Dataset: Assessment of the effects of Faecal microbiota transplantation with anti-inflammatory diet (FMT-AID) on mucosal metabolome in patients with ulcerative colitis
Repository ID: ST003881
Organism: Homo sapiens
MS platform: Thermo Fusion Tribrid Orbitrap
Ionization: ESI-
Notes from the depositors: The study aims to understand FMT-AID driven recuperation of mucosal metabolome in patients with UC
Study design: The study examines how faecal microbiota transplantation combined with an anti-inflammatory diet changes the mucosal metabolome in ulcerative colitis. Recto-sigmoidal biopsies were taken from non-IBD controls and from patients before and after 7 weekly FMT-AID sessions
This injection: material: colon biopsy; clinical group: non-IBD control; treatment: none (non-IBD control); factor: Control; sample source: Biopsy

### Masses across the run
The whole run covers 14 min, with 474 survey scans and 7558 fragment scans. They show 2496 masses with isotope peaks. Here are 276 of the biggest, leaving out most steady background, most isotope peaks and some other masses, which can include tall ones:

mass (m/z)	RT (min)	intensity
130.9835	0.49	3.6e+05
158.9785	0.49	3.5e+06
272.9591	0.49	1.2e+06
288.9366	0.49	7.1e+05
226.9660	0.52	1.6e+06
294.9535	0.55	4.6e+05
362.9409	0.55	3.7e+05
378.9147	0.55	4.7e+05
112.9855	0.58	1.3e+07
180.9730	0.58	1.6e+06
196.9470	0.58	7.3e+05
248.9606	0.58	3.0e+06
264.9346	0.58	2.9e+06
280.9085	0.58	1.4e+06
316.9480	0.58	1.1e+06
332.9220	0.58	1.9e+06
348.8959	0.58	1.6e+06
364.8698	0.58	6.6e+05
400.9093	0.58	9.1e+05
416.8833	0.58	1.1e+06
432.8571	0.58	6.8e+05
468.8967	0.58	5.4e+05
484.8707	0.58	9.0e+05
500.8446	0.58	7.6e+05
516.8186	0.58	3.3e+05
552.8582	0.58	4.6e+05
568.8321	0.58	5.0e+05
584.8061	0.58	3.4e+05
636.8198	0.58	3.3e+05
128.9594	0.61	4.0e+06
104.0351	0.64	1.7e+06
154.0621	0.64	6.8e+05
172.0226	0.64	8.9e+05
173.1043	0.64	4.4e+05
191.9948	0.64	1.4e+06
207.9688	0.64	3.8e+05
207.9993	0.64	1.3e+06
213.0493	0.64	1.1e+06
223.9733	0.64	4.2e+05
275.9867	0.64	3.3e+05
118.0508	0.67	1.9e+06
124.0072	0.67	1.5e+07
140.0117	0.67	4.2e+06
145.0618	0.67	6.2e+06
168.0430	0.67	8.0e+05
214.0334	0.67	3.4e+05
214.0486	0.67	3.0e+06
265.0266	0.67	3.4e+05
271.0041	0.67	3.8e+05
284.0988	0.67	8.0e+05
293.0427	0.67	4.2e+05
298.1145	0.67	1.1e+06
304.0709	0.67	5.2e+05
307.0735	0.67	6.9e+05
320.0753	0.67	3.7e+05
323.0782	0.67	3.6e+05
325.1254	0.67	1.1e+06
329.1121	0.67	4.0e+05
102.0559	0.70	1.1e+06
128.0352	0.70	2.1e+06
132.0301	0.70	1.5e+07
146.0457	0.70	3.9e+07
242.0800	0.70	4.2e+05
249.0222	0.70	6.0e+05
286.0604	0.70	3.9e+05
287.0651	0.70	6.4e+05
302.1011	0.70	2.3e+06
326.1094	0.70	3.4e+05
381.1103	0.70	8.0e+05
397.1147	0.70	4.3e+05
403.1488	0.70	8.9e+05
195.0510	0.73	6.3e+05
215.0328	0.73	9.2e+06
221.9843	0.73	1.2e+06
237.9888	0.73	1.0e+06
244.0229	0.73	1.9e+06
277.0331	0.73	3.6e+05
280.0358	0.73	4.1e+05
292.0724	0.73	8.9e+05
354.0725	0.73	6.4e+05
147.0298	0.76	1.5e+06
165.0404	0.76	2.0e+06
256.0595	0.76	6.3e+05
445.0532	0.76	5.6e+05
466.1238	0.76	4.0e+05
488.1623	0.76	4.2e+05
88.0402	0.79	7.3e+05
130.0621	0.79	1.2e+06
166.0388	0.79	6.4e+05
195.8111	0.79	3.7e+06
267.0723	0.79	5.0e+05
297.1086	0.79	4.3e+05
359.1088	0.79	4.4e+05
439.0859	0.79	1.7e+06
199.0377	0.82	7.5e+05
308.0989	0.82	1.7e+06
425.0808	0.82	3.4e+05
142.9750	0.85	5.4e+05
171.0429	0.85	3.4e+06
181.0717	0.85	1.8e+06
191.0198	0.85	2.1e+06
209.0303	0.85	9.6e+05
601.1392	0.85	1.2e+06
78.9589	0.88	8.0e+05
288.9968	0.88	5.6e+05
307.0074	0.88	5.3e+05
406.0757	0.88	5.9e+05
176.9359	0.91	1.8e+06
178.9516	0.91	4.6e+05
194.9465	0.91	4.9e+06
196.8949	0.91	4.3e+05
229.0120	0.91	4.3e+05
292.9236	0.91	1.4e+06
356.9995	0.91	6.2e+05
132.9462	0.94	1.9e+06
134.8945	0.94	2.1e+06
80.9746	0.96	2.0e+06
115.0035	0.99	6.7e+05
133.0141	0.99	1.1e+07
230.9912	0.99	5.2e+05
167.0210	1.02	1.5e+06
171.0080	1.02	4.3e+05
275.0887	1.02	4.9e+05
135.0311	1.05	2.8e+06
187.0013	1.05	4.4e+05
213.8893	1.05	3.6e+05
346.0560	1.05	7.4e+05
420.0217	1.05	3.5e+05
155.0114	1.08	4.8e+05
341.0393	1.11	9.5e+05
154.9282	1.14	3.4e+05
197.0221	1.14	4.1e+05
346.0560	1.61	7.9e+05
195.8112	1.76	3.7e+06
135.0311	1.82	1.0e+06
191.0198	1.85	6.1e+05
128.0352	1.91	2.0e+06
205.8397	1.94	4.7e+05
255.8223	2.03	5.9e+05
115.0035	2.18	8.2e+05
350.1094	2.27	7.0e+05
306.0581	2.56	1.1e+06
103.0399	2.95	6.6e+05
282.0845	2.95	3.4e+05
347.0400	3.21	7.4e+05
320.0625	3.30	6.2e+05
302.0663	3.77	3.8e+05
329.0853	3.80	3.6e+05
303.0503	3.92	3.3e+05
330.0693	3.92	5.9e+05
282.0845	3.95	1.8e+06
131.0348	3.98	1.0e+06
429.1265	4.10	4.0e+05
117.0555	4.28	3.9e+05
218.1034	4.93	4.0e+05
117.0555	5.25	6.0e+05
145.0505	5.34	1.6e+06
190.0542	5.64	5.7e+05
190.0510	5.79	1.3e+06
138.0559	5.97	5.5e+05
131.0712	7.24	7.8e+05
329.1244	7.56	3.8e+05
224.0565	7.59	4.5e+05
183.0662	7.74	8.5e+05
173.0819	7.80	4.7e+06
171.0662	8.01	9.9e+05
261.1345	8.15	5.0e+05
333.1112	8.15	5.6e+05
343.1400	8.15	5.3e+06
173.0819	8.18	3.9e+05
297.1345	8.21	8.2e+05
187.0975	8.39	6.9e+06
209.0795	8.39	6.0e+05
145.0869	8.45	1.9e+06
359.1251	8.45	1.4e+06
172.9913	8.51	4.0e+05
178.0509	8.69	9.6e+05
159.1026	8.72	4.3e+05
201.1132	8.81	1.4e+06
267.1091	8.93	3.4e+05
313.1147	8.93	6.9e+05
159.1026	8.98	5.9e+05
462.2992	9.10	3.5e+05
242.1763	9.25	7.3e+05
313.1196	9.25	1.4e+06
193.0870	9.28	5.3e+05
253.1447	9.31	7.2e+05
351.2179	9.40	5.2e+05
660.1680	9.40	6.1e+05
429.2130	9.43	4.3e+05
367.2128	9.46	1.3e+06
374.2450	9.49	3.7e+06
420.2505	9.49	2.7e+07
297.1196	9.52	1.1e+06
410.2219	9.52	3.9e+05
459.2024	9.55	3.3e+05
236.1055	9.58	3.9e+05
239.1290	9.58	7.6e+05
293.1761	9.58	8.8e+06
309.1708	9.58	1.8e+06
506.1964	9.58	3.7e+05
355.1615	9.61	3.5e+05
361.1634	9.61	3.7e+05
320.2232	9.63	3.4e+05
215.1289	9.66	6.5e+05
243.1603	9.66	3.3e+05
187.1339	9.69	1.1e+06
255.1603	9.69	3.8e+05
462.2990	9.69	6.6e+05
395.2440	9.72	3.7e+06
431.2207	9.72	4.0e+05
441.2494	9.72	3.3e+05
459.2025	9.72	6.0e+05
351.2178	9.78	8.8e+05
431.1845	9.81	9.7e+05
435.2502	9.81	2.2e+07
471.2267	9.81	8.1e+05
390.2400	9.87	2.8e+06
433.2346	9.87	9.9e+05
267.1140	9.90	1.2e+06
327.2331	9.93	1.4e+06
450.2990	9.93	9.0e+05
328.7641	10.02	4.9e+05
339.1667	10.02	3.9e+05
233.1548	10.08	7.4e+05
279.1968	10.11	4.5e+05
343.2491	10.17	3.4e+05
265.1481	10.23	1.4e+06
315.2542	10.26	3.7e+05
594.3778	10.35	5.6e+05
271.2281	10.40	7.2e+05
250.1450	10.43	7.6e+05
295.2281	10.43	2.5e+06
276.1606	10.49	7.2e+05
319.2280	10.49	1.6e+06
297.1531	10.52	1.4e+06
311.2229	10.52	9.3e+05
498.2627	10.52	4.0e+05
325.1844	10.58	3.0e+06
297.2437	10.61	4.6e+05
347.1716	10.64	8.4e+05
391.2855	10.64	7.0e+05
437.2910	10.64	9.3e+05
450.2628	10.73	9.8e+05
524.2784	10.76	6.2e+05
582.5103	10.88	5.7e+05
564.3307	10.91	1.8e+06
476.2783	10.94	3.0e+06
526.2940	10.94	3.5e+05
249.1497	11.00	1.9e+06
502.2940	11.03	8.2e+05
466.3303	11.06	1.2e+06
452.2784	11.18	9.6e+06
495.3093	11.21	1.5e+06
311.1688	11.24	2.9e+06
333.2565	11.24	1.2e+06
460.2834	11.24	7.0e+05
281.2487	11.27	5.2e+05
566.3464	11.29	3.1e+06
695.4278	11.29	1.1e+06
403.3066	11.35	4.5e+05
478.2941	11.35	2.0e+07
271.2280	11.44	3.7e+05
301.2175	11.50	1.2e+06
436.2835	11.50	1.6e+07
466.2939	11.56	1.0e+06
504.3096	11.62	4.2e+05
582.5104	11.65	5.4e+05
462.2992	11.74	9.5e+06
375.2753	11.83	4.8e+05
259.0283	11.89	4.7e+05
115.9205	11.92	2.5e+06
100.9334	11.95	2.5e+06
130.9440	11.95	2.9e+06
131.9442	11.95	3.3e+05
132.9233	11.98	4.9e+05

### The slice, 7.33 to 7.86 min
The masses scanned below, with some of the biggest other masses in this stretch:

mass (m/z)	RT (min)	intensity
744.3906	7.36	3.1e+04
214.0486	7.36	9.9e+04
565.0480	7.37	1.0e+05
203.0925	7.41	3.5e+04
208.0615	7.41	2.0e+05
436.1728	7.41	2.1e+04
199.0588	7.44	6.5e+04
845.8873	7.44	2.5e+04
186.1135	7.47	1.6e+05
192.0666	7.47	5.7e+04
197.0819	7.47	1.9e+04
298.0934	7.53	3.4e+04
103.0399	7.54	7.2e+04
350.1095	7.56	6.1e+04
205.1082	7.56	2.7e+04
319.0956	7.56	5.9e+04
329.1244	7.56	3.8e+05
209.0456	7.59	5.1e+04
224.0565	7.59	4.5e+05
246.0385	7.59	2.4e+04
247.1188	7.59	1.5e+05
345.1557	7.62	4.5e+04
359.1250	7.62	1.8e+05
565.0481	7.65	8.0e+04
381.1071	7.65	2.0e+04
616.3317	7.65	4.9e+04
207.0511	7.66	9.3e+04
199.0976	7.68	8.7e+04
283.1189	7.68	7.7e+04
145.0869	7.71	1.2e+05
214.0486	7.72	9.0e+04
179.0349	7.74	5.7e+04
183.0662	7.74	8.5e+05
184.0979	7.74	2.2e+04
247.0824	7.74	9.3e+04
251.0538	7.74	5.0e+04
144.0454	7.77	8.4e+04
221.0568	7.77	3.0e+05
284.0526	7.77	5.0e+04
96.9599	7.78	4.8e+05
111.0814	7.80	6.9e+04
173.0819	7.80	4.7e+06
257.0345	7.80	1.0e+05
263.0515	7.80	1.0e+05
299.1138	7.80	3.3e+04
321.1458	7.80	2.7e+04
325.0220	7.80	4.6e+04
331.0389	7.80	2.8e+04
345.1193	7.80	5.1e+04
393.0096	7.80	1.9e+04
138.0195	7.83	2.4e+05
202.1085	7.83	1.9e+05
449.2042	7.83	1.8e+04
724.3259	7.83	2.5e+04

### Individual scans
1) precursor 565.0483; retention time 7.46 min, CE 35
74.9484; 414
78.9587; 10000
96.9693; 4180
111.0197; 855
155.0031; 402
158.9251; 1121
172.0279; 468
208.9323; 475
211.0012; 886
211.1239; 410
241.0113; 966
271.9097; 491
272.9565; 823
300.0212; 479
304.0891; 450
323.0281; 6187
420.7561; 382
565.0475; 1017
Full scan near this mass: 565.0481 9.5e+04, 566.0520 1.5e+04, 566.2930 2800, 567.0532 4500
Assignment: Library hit: Uridine diphosphate glucose; C15H24N2O17P2; [M-H]-; n1(C2OC(COP(=O)(O)OP(=O)(O)OC3OC(CO)C(O)C(O)C3O)C(O)C2O)ccc(O)nc1=O. Regioisomers cannot be ruled out by MS2. Belongs to Nucleosides, nucleotides, and analogues / Pyrimidine nucleotides.
Peaks:
  m/z 565.0475 precursor
  m/z 323.0281 C9H12N2O9P-
  m/z 272.9565 C5H7O9P2-
  m/z 241.0113 C6H10O8P-
  m/z 211.0012 C5H8O7P-
  m/z 111.0197 C4H3N2O2-
  m/z 96.9693 H2O4P-
  m/z 78.9587 O3P-

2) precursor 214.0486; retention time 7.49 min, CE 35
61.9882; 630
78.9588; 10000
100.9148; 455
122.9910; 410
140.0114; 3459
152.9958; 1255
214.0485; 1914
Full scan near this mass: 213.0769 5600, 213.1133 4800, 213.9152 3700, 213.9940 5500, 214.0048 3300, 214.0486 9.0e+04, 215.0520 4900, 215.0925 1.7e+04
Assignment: Composition C5H13NO6P-; not identified further. (p = 1.00). Likely class: Glycerophospholipids.
Peaks:
  m/z 214.0485 precursor
  m/z 152.9958 C3H6O5P- loss of C2H7NO
  m/z 140.0114 C2H7NO4P- loss of C3H6O2
  m/z 78.9588 O3P-

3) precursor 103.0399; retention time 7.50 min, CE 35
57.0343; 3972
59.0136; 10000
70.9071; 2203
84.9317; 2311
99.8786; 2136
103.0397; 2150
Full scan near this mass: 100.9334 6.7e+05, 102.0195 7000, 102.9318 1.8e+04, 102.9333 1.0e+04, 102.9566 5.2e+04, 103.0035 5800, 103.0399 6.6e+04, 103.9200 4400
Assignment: Composition C4H7O3-; not identified further. (p = 0.92).
Peaks:
  m/z 103.0397 precursor
  m/z 59.0136 C2H3O2- loss of C2H4O
  m/z 57.0343 C3H5O- loss of CH2O2

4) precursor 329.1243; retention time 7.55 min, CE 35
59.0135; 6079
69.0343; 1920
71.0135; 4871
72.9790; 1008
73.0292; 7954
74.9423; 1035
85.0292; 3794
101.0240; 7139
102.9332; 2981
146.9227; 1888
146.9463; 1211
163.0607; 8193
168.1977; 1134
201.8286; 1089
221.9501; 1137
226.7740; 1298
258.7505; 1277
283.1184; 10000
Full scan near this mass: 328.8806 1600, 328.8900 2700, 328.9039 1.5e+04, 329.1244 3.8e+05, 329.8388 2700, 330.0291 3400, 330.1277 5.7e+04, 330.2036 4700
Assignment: Composition C15H21O8-; not identified further. (p = 1.00).
Peaks:
  m/z 283.1184 C14H19O6- loss of CH2O2
  m/z 163.0607 C6H11O5-
  m/z 101.0240 C4H5O3-
  m/z 85.0292 C4H5O2-
  m/z 73.0292 C3H5O2-
  m/z 71.0135 C3H3O2-
  m/z 69.0343 C4H5O-
  m/z 59.0135 C2H3O2-

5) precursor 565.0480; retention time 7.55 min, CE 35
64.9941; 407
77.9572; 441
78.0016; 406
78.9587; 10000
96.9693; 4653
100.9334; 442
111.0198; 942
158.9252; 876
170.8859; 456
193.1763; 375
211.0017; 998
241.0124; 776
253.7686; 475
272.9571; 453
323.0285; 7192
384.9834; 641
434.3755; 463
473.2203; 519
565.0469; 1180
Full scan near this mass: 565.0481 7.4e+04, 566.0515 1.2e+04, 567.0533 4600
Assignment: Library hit: Uridine diphosphate glucose; C15H24N2O17P2; [M-H]-; O=c1nc(O)ccn1C1OC(COP(=O)(O)OP(=O)(O)OC2OC(CO)C(O)C(O)C2O)C(O)C1O. Isomers are not excluded. (Nucleosides, nucleotides, and analogues / Pyrimidine nucleotides).
Peaks:
  m/z 565.0469 precursor
  m/z 384.9834 C9H11N2O11P2-
  m/z 211.0017 C5H8O7P-
  m/z 111.0198 C4H3N2O2-
  m/z 96.9693 H2O4P-
  m/z 78.9587 O3P-

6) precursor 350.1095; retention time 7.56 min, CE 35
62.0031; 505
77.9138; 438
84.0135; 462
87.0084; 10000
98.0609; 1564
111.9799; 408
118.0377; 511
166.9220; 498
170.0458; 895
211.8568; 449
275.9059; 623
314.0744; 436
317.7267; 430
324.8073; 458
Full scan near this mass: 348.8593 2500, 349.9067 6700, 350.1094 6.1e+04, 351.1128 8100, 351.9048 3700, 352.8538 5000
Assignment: Likely formula C13H21NO10 ([M-H]-, ion C13H20NO10-). (p = 0.91). Likely class: Organooxygen compounds.
Candidates for C13H21NO10 [M-H]-, with the chance of each:
  N-Acetyl-9-O-acetylneuraminic acid, CC(=O)NC1C(O)CC(O)(C(=O)O)OC1C(O)C(O)COC(C)=O, p=49%
  7-O-Acetyl-N-acetylneuraminic acid, CC(=O)NC1C(O)CC(O)(C(=O)O)OC1C(OC(C)=O)C(O)CO, p=11%
  CC(=O)NC1C(OC(C)=O)CC(O)(C(=O)O)OC1C(O)C(O)CO, p=6%
  CC(=O)NC1C(O)CC(O)(C(=O)O)OC1C(O)C(CO)OC(C)=O, p=4%
  something else, p=30%
Peaks:
  m/z 170.0458 C7H8NO4-
  m/z 98.0609 C5H8NO-
  m/z 87.0084 C3H3O3-
  m/z 62.0031 C4N-

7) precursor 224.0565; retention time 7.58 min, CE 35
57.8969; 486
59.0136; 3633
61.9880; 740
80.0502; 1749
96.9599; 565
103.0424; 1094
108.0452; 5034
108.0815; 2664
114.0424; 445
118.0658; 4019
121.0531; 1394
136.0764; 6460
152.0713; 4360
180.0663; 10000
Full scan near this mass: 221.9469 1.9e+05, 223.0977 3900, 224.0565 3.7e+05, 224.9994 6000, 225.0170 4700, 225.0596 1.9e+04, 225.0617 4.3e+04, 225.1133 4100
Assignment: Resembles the [M-H]- spectrum of 3-[5-acetyl-4-(carboxymethyl)-1H-pyrrol-3-yl]propanoic acid (CC(=O)c1[nH]cc(CCC(=O)O)c1CC(=O)O, m/z 238.0721); the precursor differs by -CH2. (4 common, 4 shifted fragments) Formula C10H11NO5, [M-H]-. Suggests one CH2 fewer (demethylated form or lower homolog). Treat the relationship as a lead only.
Peaks:
  m/z 180.0663 C9H10NO3- loss of CO2
  m/z 152.0713 C8H10NO2- loss of C2O3
  m/z 136.0764 C8H10NO- loss of C2O4
  m/z 121.0531 C7H7NO-•
  m/z 118.0658 C8H8N-
  m/z 108.0815 C7H10N-
  m/z 108.0452 C6H6NO-
  m/z 80.0502 C5H6N-
  m/z 59.0136 C2H3O2-

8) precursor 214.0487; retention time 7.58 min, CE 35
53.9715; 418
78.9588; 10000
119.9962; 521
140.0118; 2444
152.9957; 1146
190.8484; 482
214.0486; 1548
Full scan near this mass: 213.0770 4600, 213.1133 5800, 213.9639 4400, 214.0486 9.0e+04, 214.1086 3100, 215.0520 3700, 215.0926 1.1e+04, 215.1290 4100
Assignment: Composition C5H13NO6P-; not identified further. (p = 1.00). Likely class: Glycerophospholipids.
Peaks:
  m/z 214.0486 precursor
  m/z 152.9957 C3H6O5P- loss of C2H7NO
  m/z 140.0118 C2H7NO4P- loss of C3H6O2
  m/z 78.9588 O3P-

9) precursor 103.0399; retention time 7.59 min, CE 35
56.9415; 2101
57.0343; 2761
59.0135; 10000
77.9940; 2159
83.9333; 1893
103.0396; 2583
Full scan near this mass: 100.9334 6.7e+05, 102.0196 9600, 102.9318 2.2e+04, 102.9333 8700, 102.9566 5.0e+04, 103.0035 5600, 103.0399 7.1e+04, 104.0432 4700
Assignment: Composition C4H7O3-; not identified further. (p = 0.92).
Peaks:
  m/z 103.0396 precursor
  m/z 59.0135 C2H3O2- loss of C2H4O
  m/z 57.0343 C3H5O- loss of CH2O2

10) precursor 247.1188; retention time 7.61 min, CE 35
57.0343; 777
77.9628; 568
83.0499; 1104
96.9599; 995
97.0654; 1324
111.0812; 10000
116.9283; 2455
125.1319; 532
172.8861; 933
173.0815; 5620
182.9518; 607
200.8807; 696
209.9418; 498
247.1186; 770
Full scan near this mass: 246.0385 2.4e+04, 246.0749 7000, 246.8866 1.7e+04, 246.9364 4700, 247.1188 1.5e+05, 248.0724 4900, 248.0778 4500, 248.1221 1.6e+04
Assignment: Composition C11H19O6-; not identified further. (p = 1.00). Likely class: Hydroxy acids and derivatives.
Peaks:
  m/z 247.1186 precursor
  m/z 173.0815 C8H13O4- loss of C3H6O2
  m/z 111.0812 C7H11O-
  m/z 97.0654 C6H9O-
  m/z 83.0499 C5H7O-
  m/z 57.0343 C3H5O-

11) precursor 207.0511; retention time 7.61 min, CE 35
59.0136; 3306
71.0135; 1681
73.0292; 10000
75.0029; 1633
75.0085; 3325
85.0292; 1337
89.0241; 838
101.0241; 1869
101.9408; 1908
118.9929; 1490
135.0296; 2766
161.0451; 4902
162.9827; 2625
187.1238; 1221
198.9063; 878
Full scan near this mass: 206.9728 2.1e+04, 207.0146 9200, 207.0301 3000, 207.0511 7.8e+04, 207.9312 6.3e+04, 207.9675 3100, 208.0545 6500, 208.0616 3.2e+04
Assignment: Composition C7H11O7-; not identified further. (p = 1.00). Likely class: Organooxygen compounds.
Peaks:
  m/z 161.0451 C6H9O5- loss of CH2O2
  m/z 135.0296 C4H7O5- loss of C3H4O2
  m/z 101.0241 C4H5O3-
  m/z 89.0241 C3H5O3-
  m/z 85.0292 C4H5O2-
  m/z 75.0085 C2H3O3-
  m/z 73.0292 C3H5O2-
  m/z 71.0135 C3H3O2-
  m/z 59.0136 C2H3O2-

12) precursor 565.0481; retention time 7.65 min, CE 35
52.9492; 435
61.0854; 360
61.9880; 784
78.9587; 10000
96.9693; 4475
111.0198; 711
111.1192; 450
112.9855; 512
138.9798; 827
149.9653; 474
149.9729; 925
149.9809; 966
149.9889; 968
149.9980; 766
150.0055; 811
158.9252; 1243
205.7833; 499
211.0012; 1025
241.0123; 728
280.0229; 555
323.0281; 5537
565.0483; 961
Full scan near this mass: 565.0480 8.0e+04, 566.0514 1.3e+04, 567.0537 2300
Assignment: Likely formula C15H24N2O17P2 ([M-H]-, ion C15H23N2O17P2-). (p = 0.98). Likely class: Pyrimidine nucleotides.
Peaks:
  m/z 565.0483 precursor
  m/z 323.0281 C9H12N2O9P-
  m/z 280.0229 C8H11NO8P-
  m/z 241.0123 C6H10O8P-
  m/z 211.0012 C5H8O7P-
  m/z 138.9798 C2H4O5P-
  m/z 111.0198 C4H3N2O2-
  m/z 96.9693 H2O4P-
  m/z 78.9587 O3P-

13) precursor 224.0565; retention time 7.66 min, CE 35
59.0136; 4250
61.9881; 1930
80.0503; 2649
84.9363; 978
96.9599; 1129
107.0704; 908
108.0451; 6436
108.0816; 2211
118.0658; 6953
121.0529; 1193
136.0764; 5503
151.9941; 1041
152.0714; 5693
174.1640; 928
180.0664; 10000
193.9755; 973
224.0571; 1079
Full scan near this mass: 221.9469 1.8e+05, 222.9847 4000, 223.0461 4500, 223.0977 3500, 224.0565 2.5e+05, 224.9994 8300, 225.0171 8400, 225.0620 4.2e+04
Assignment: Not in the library, but it fragments like 3-[5-acetyl-4-(carboxymethyl)-1H-pyrrol-3-yl]propanoic acid (CC(=O)c1[nH]cc(CCC(=O)O)c1CC(=O)O) offset by -14.0157 = -CH2. (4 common, 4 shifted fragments) Likely C10H11NO5, observed as [M-H]-. Most simply one CH2 fewer (demethylated form or lower homolog), position undetermined. The link is tentative.
Peaks:
  m/z 224.0571 precursor
  m/z 180.0664 C9H10NO3- loss of CO2
  m/z 152.0714 C8H10NO2- loss of C2O3
  m/z 136.0764 C8H10NO- loss of C2O4
  m/z 121.0529 C7H7NO-•
  m/z 118.0658 C8H8N-
  m/z 108.0816 C7H10N-
  m/z 108.0451 C6H6NO-
  m/z 80.0503 C5H6N-
  m/z 59.0136 C2H3O2-

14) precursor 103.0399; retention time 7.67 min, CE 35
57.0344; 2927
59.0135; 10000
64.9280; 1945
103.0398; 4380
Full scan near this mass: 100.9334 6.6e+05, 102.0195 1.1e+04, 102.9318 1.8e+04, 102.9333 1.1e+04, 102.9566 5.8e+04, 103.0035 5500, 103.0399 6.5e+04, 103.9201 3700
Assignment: Composition C4H7O3-; not identified further. (p = 0.97).
Peaks:
  m/z 103.0398 precursor
  m/z 59.0135 C2H3O2- loss of C2H4O
  m/z 57.0344 C3H5O- loss of CH2O2

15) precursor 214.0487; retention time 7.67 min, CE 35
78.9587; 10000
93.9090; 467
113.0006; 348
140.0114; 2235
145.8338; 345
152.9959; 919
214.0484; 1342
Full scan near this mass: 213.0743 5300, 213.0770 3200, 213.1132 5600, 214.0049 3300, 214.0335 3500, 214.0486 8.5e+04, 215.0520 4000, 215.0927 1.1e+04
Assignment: Composition C5H13NO6P-; not identified further. (p = 1.00). Likely class: Glycerophospholipids.
Peaks:
  m/z 214.0484 precursor
  m/z 152.9959 C3H6O5P- loss of C2H7NO
  m/z 140.0114 C2H7NO4P- loss of C3H6O2
  m/z 78.9587 O3P-

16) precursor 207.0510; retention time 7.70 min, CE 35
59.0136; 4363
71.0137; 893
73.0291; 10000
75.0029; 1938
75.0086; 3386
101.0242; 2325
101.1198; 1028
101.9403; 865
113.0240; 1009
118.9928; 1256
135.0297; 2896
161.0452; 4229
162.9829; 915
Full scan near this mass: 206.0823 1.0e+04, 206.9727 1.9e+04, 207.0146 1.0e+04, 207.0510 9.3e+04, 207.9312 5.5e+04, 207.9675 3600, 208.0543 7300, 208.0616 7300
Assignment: Composition C7H11O7-; not identified further. (p = 1.00). Likely class: Organooxygen compounds.
Peaks:
  m/z 161.0452 C6H9O5- loss of CH2O2
  m/z 135.0297 C4H7O5- loss of C3H4O2
  m/z 113.0240 C5H5O3- loss of C2H6O4
  m/z 101.0242 C4H5O3-
  m/z 75.0086 C2H3O3-
  m/z 73.0291 C3H5O2-
  m/z 71.0137 C3H3O2-
  m/z 59.0136 C2H3O2-

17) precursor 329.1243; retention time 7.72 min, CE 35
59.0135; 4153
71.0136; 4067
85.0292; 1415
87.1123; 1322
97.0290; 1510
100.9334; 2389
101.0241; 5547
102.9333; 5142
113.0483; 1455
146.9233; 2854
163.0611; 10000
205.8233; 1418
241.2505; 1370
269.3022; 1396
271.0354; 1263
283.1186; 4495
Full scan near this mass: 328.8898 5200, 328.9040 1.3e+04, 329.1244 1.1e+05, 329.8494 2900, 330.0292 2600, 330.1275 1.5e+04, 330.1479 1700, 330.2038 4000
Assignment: Composition C15H21O8-; not identified further. (p = 1.00).
Peaks:
  m/z 283.1186 C14H19O6- loss of CH2O2
  m/z 163.0611 C6H11O5-
  m/z 101.0241 C4H5O3-
  m/z 97.0290 C5H5O2-
  m/z 85.0292 C4H5O2-
  m/z 71.0136 C3H3O2-
  m/z 59.0135 C2H3O2-

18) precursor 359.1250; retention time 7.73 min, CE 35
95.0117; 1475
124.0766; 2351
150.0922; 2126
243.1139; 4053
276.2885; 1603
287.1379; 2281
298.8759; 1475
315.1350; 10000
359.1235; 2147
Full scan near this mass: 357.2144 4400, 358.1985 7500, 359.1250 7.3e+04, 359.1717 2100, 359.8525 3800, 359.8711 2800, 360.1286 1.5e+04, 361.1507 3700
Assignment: Likely formula C18H20N2O6 ([M-H]-, ion C18H19N2O6-). (p = 0.92). Likely class: Tetrapyrroles and derivatives.
Candidates for C18H20N2O6 [M-H]-, with the chance of each:
  CC1=C(CCC(=O)O)C(=Cc2[nH]c(C=O)c(C)c2CCC(=O)O)NC1=O (in silico), p=12%
  something else, p=88%
Peaks:
  m/z 359.1235 precursor
  m/z 315.1350 C17H19N2O4- loss of CO2
  m/z 243.1139 C14H15N2O2-
  m/z 150.0922 C9H12NO-
  m/z 124.0766 C7H10NO-

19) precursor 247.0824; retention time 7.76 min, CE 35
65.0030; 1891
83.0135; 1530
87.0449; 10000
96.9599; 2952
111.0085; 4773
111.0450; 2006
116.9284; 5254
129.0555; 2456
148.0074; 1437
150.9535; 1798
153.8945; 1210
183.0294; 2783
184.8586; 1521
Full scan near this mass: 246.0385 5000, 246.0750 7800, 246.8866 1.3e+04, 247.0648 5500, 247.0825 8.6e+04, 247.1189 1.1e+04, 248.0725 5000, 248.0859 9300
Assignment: Likely formula C10H16O7 ([M-H]-, ion C10H15O7-). (p = 0.96). Likely class: Carboxylic acids and derivatives.
Candidates for C10H16O7 [M-H]-, with the chance of each:
  CCOC(=O)CC(O)(CC(=O)OCC)C(=O)O, p=49%
  5-ethoxy-3-ethoxycarbonyl-3-hydroxy-5-oxopentanoic acid, CCOC(=O)CC(O)(CC(=O)O)C(=O)OCC, p=19%
  something else, p=32%
Peaks:
  m/z 183.0294 C8H7O5-
  m/z 129.0555 C6H9O3-
  m/z 111.0450 C6H7O2-
  m/z 111.0085 C5H3O3-
  m/z 87.0449 C4H7O2-
  m/z 83.0135 C4H3O2-
  m/z 65.0030 C4HO-

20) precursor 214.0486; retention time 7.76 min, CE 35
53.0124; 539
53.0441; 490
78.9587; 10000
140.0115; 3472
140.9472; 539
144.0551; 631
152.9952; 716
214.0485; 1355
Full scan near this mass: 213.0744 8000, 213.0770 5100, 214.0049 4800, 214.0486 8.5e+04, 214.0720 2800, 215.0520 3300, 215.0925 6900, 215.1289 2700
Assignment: Composition C5H13NO6P-; not identified further. (p = 1.00). Likely class: Glycerophospholipids.
Peaks:
  m/z 214.0485 precursor
  m/z 152.9952 C3H6O5P- loss of C2H7NO
  m/z 140.0115 C2H7NO4P- loss of C3H6O2
  m/z 78.9587 O3P-

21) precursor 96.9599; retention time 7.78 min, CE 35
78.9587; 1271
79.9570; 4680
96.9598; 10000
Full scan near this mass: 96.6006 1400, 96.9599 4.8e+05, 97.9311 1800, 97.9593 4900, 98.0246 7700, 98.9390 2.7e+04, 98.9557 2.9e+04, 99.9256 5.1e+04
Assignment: Composition HO4S-; not identified further. Possibly formed in the source. (p = 0.96)

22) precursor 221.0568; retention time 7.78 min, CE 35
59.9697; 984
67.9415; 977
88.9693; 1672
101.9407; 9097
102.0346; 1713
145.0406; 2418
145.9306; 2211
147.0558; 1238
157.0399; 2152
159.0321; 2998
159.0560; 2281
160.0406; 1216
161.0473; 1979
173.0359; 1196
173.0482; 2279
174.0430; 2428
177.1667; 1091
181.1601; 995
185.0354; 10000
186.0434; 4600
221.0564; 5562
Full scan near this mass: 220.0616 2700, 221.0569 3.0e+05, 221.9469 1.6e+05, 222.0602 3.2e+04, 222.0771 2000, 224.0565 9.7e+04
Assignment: Ion formula probably C10H9N2O4-. (p = 0.79).
Candidates for C10H10N2O4 [M-H]-, with the chance of each:
  dioxydine, [O-][n+]1c(CO)c(CO)[n+]([O-])c2ccccc21, p=11%
  O=C(C=Cc1cccc(C(=O)NO)c1)NO, p=3%
  something else, p=86%
Peaks:
  m/z 221.0564 precursor
  m/z 186.0434 C10H6N2O2-•
  m/z 174.0430 C9H6N2O2-•
  m/z 173.0359 C9H5N2O2- loss of CH4O2
  m/z 161.0473 C9H7NO2-•
  m/z 160.0406 C9H6NO2- loss of CH3NO2
  m/z 159.0560 C9H7N2O- loss of CH2O3
  m/z 159.0321 C9H5NO2-•
  m/z 157.0399 C9H5N2O- loss of CH2O2 + H2O
  m/z 147.0558 C8H7N2O- loss of C2H2O3
  m/z 145.0406 C8H5N2O- loss of C2H4O3
  m/z 102.0346 C7H4N-

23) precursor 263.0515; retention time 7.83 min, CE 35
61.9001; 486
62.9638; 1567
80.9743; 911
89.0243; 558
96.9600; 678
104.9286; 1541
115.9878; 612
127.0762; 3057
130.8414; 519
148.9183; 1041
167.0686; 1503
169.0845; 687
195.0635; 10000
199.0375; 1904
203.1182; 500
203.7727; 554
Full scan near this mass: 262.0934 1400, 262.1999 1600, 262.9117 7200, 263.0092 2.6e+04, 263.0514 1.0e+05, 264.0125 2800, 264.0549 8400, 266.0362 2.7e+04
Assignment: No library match. No formula scored well.

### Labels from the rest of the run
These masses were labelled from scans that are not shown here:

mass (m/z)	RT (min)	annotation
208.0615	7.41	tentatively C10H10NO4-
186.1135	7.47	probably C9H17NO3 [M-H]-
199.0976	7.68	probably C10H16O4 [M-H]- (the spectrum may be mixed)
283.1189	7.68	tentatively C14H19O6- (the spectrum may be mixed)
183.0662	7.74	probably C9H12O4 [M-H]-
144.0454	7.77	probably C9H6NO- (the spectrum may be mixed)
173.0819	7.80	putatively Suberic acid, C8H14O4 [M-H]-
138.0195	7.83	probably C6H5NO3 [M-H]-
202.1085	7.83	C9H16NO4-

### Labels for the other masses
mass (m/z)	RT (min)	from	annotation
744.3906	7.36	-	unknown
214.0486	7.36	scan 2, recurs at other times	C5H13NO6P- (perhaps background, or a peak's tail)
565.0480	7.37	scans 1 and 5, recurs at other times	putatively Uridine diphosphate glucose or an isomer, C15H24N2O17P2 [M-H]- (perhaps background, or a peak's tail)
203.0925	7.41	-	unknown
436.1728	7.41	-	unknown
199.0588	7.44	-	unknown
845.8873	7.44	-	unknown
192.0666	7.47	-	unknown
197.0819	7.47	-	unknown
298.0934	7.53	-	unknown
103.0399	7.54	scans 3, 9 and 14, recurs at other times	C4H7O3- (perhaps background, or a peak's tail)
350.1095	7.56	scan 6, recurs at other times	probably C13H21NO10 [M-H]- (perhaps background, or a peak's tail)
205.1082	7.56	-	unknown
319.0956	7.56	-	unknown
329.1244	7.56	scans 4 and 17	C15H21O8-
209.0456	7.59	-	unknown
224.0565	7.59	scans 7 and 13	probably C10H11NO5 [M-H]-
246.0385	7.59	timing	probably [M+Na-2H]- of the molecule that gives 224.0565 (C10H11NO5)
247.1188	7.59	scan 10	C11H19O6-
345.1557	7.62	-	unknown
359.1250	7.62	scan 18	probably C18H20N2O6 [M-H]-
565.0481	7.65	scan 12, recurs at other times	probably C15H24N2O17P2 [M-H]- (perhaps background, or a peak's tail)
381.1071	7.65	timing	probably [M+Na-2H]- of the molecule that gives 359.1250 (C18H20N2O6)
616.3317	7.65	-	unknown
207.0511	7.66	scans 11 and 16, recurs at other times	C7H11O7- (perhaps background, or a peak's tail)
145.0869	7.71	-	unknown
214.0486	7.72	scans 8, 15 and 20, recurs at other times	C5H13NO6P- (perhaps background, or a peak's tail)
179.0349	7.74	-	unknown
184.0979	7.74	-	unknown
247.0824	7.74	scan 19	probably C10H16O7 [M-H]-
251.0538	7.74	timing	probably [M-H+HCOONa]- of the molecule that gives 183.0662 (C9H12O4)
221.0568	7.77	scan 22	tentatively C10H9N2O4-, which with 257.0345 and 284.0526 fits [M-H]- of C10H10N2O4
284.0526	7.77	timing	probably [M+NO3]- of the molecule that gives 221.0568 (tentatively C10H10N2O4)
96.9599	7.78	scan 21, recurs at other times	probably HO4S- (perhaps background, or a peak's tail)
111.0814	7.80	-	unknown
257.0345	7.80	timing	probably [M+Cl]- of the molecule that gives 221.0568 (tentatively C10H10N2O4)
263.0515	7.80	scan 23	unknown
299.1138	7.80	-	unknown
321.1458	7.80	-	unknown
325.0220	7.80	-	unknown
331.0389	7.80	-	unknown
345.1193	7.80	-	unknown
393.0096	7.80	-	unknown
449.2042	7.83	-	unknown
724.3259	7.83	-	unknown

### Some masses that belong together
- At 7.59 min, 2 masses probably come from one molecule, C10H11NO5: 224.0565 [M-H]- and 246.0385 [M+Na-2H]-.
- At 7.62 min, 2 masses probably come from one molecule, C18H20N2O6: 359.1250 [M-H]- and 381.1071 [M+Na-2H]-.
- At 7.74 min, 2 masses probably come from one molecule, C9H12O4: 183.0662 [M-H]- and 251.0538 [M-H+HCOONa]-.
- At 7.77 min, 3 masses probably come from one molecule, C10H10N2O4: 221.0568 [M-H]-, 257.0345 [M+Cl]- and 284.0526 [M+NO3]-.